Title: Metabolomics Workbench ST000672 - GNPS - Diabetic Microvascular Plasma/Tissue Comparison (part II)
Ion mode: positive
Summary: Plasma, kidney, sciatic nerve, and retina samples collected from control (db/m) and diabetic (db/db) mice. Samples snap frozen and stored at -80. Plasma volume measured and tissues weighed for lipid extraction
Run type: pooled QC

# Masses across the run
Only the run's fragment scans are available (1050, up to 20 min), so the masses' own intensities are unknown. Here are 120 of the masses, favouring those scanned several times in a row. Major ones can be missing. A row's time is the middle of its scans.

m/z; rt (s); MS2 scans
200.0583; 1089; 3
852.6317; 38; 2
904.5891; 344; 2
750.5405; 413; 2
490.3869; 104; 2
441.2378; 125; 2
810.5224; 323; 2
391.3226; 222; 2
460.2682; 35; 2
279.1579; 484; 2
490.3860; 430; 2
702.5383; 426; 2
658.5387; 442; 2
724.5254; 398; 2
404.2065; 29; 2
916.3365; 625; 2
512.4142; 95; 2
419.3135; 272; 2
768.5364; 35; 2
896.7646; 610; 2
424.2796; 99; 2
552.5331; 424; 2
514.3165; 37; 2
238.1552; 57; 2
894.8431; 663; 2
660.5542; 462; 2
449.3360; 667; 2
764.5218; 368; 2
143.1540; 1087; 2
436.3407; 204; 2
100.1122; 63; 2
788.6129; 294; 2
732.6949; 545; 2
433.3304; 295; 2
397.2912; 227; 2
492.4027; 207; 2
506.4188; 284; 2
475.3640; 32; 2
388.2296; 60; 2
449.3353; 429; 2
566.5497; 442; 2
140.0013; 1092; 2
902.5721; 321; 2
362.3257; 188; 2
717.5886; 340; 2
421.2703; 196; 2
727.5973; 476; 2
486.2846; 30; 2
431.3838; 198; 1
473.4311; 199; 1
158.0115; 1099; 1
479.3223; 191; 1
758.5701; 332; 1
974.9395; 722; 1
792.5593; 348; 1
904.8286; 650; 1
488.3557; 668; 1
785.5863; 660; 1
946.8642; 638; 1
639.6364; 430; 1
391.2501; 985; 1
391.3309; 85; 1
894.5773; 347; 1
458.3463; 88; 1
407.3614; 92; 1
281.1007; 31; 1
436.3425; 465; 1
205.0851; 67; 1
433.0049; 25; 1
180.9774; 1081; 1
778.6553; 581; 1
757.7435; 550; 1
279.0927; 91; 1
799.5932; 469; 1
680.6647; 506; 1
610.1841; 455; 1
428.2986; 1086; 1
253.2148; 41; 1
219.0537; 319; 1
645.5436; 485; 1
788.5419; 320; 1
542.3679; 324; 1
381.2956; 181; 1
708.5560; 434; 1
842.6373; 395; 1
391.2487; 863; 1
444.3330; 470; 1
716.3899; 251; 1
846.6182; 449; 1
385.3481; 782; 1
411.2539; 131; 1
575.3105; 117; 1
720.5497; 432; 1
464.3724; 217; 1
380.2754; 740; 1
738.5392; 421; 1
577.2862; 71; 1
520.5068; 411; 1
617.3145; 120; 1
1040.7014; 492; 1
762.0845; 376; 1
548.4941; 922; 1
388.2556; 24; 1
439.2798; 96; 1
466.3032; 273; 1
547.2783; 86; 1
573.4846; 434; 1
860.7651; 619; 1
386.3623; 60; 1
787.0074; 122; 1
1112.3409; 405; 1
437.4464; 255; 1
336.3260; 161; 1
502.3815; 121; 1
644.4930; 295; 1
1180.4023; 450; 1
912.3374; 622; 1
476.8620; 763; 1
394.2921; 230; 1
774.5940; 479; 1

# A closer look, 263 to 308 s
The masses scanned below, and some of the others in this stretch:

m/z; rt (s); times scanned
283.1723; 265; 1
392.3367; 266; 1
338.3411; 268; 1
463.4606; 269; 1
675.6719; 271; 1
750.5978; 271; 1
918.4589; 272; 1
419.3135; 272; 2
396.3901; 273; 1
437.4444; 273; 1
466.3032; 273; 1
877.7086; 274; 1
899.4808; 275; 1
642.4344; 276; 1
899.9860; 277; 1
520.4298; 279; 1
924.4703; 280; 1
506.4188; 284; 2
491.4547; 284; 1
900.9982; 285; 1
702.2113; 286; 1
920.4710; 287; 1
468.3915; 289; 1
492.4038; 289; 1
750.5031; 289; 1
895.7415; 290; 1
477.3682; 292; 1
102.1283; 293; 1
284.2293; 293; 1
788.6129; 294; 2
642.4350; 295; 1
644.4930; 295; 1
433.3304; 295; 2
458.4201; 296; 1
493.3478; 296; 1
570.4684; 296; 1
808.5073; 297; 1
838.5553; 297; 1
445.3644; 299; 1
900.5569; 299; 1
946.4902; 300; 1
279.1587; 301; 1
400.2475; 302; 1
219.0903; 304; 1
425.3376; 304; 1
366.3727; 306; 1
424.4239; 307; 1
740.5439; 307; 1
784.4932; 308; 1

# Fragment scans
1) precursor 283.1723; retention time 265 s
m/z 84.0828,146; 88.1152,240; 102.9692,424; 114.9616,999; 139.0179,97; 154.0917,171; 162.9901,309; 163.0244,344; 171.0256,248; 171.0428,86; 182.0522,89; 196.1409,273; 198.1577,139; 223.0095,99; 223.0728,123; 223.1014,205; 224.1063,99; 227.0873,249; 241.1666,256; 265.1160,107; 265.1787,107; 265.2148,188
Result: Ion formula probably C12H27O7+. Possibly formed in the source. Much of the strong signal is not assigned to this ion.

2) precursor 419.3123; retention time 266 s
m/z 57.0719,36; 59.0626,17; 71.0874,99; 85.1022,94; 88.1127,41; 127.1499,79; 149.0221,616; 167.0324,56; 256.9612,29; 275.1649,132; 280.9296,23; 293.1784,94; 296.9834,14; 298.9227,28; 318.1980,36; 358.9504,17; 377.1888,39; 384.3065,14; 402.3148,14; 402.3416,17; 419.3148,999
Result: Likely formula C26H42O4 ([M+H]+, ion C26H43O4+). A better scan would help confirm this.
Candidates for C26H42O4 [M+H]+, with the chance of each: Diisononyl phthalate, CC(C)CCCCCCOC(=O)c1ccccc1C(=O)OCCCCCCC(C)C: 0.11; Dinonyl phthalate, CCCCCCCCCOC(=O)c1ccccc1C(=O)OCCCCCCCCC: 0.05; CCCC(C)(C)CCCOC(=O)c1ccccc1C(=O)OCCCC(C)CC(C)C: 0.03; not listed: 0.81

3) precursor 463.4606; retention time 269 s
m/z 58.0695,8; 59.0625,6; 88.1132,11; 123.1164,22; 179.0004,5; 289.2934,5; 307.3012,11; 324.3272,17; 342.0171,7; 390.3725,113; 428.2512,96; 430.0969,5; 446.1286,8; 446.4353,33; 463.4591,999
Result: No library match. Formula: undetermined. Precursor loses NH3 to 446.4353. Fragments with one fitting formula: 88.1132 C5H14N+.

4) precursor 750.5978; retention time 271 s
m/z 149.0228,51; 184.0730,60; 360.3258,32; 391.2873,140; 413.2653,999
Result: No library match. Formula candidates: C41H85NO8P+ 0.72; C48H80NO5+ 0.22. If right, neutral C41H84NO8P, [M+H]+.

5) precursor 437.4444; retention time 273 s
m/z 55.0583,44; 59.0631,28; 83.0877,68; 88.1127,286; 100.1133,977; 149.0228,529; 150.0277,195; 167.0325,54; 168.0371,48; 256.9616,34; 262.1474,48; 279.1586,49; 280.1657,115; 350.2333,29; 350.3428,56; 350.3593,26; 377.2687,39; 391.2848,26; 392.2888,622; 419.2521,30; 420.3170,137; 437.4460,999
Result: Likely formula C28H56N2O ([M+H]+, ion C28H57N2O+).

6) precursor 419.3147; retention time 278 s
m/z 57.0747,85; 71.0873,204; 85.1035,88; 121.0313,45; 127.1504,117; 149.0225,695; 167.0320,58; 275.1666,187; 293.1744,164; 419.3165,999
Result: Ion formula probably C26H43O4+. Another ion of the same compound would help confirm this.

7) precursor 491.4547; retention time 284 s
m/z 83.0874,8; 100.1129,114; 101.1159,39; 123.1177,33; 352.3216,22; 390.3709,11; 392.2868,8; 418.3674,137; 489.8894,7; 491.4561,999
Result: Tentatively CCCCCCCCCCCCCCCCCCC1CC(=O)N(C2CC(C)(C)NC(C)(C)C2)C1=O or a related isomer (C31H58N2O2, [M+H]+).

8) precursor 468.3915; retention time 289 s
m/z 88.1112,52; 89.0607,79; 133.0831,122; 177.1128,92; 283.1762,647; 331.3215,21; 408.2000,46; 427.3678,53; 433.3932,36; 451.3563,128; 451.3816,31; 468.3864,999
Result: Tentatively Hexaethylene glycol monododecyl ether, CCCCCCCCCCCCOCCOCCOCCOCCOCCOCCO or a related isomer (C24H50O7, [M+NH4]+). Class: Organooxygen compounds.
Candidates for C24H50O7 [M+NH4]+, with the chance of each: Hexaethylene glycol monododecyl ether, CCCCCCCCCCCCOCCOCCOCCOCCOCCOCCO: 0.27; CCCCCCCCCCC(C)OCCOCCOCCOCCOCCOCCO (in silico): 0.04; CCCCCCCC(CCCC)OCCOCCOCCOCCOCCOCCO: 0.03; not listed: 0.66

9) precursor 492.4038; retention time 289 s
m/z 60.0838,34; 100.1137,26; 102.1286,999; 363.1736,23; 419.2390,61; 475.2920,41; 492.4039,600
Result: Ion formula probably C30H54NO4+. This spectrum alone may not be enough to confirm it.

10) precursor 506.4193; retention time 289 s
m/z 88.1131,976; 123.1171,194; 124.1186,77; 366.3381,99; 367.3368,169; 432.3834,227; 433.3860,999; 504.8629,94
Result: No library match. Formula: undetermined. Fragments with one fitting formula: 123.1171 C9H15+, 88.1131 C5H14N+.

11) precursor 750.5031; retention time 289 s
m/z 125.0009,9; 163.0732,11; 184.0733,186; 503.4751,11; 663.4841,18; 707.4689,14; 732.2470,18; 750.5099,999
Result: Fragments: 707.4689 C40H68O8P+, 184.0733 C5H15NO4P+, 125.0009 C2H6O4P+. PC 34:6, C42H72NO8P, [M+H]+; phosphatidylcholine by its class-specific fragments.

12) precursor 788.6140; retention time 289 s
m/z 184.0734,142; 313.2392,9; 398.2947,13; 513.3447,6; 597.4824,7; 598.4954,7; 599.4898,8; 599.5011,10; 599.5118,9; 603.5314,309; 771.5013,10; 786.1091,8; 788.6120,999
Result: Peaks explained: 603.5314 C39H71O4+, 184.0734 C5H15NO4P+. A weak lead: PC 36:1, C44H86NO8P, [M+H]+.

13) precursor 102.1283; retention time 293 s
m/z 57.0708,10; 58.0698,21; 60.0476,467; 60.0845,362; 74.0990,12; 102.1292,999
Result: Ion formula probably C6H16N+.

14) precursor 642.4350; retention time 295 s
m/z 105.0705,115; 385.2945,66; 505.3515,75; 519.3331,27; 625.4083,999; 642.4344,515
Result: Fragment formulas: 625.4083 C38H57O7+, 505.3515 C30H49O6+, 385.2945 C22H41O5+, 105.0705 C8H9+. Ion formula probably C38H60NO7+.
Candidates for C38H56O7 [M+NH4]+, with the chance of each: CCCCCCCCCCCCCCCC(=O)OCC(O)C1OC(c2ccc(C)cc2)OC2COC(c3ccc(C)cc3)OC21 (in silico): 0.10; not listed: 0.90

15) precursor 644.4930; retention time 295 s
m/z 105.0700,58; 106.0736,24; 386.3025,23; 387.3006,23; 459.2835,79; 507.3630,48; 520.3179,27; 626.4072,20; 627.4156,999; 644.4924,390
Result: Ion formula probably C32H70NO11+. A better scan would help confirm this.

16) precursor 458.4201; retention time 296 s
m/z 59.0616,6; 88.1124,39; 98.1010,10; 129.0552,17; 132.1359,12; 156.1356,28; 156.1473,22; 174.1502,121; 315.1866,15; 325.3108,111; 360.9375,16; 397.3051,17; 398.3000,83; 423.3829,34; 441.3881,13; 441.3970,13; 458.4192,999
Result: Ion formula probably C27H56NO4+. A better scan would help confirm this.

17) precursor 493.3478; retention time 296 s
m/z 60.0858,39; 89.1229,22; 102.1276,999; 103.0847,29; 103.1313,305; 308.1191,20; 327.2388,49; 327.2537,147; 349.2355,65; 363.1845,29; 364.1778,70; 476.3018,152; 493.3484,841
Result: The ion is C27H50NaO6+. Another ion of the same compound would help confirm this.

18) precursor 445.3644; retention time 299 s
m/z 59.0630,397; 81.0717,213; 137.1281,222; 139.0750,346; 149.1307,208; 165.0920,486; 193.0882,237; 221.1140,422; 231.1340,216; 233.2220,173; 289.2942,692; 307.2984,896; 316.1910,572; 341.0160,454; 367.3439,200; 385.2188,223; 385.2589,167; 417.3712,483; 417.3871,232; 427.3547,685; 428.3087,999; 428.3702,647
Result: Ion formula probably C29H49O3+. A better scan would help confirm this.

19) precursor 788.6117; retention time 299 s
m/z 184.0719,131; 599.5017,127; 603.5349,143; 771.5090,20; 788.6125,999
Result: A weak lead: PC 36:1, C44H86NO8P, [M+H]+.

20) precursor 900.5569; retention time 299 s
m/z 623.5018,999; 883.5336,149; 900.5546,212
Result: Likely formula C47H79O13P ([M+NH4]+, ion C47H83NO13P+). Class: Glycerophospholipids.

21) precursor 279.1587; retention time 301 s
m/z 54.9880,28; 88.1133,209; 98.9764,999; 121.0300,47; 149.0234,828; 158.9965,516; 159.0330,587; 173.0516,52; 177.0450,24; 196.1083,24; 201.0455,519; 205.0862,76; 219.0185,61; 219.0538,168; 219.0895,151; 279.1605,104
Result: Likely calcium adduct ion: CaC10H27N2O4+.

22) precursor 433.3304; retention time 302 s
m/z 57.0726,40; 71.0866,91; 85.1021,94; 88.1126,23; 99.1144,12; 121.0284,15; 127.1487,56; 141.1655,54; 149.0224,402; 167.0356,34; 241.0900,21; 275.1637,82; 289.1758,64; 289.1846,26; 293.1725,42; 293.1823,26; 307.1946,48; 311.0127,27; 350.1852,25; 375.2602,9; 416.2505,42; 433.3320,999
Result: The ion is C27H45O4+. A better scan would help confirm this.

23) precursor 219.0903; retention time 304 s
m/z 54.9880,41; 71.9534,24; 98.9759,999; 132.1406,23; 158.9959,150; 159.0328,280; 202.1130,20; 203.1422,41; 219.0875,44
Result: Reads as metal adduct ion.

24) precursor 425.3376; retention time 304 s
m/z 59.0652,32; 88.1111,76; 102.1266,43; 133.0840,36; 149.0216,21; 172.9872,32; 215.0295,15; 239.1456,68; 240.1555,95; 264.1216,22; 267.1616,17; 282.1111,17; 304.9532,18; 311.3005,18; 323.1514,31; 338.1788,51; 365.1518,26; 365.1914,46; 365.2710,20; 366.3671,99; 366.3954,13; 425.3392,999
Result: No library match. Formula: undetermined. Fragments with one fitting formula: 102.1266 C6H16N+, 88.1111 C5H14N+.

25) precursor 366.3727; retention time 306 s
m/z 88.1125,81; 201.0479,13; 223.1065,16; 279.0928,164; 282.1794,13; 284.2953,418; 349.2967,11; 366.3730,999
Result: Assigned product ions: 284.2953 C18H38NO+, 88.1125 C5H14N+. Tentatively N-cyclohexyloctadecanamide, CCCCCCCCCCCCCCCCCC(=O)NC1CCCCC1 or a related isomer (C24H47NO, [M+H]+).

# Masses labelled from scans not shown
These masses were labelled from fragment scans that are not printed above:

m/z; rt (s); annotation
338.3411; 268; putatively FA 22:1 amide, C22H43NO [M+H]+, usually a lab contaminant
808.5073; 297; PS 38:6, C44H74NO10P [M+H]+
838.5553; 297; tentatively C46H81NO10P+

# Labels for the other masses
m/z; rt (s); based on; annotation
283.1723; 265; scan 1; tentatively C12H27O7+ (the spectrum may be mixed)
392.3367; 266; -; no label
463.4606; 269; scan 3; no label
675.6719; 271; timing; probably [2M+H]+ of the molecule that gives 338.3411 (putatively FA 22:1 amide), usually a lab contaminant
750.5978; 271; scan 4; no label
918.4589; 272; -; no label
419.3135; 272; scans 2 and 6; probably C26H42O4 [M+H]+
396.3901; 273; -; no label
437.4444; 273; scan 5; probably C28H56N2O [M+H]+
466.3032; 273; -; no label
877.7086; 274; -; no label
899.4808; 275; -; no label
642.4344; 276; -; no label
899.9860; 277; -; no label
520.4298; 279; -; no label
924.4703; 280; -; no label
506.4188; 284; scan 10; no label
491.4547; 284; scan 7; tentatively CCCCCCCCCCCCCCCCCCC1CC(=O)N(C2CC(C)(C)NC(C)(C)C2)C1=O or an isomer, C31H58N2O2 [M+H]+, usually a lab contaminant
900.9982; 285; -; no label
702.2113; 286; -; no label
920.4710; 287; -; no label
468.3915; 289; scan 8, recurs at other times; tentatively Hexaethylene glycol monododecyl ether or an isomer, C24H50O7 [M+NH4]+, usually a lab contaminant (perhaps background, or a peak's tail)
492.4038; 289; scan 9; tentatively C30H54NO4+
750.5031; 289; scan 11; PC 34:6, C42H72NO8P [M+H]+
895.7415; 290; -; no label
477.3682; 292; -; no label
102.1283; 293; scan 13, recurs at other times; tentatively C6H16N+ (perhaps background, or a peak's tail)
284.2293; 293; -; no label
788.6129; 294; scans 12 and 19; tentatively PC 36:1, C44H86NO8P [M+H]+
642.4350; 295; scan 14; tentatively C38H60NO7+
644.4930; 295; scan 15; tentatively C32H70NO11+
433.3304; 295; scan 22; probably C27H45O4+
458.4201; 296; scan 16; tentatively C27H56NO4+
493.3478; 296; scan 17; probably C27H50NaO6+
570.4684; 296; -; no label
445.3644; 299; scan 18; tentatively C29H49O3+
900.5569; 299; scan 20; probably C47H79O13P [M+NH4]+
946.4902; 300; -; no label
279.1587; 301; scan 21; probably a calcium adduct ion
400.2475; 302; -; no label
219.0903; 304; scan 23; probably a metal adduct ion
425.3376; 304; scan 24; no label
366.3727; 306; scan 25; tentatively N-cyclohexyloctadecanamide or an isomer, C24H47NO [M+H]+, usually a lab contaminant
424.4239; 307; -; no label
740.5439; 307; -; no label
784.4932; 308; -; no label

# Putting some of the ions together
- At 268 s, 2 masses probably come from one molecule, putatively FA 22:1 amide (C22H43NO), usually a lab contaminant: 338.3411 [M+H]+ and 675.6719 [2M+H]+.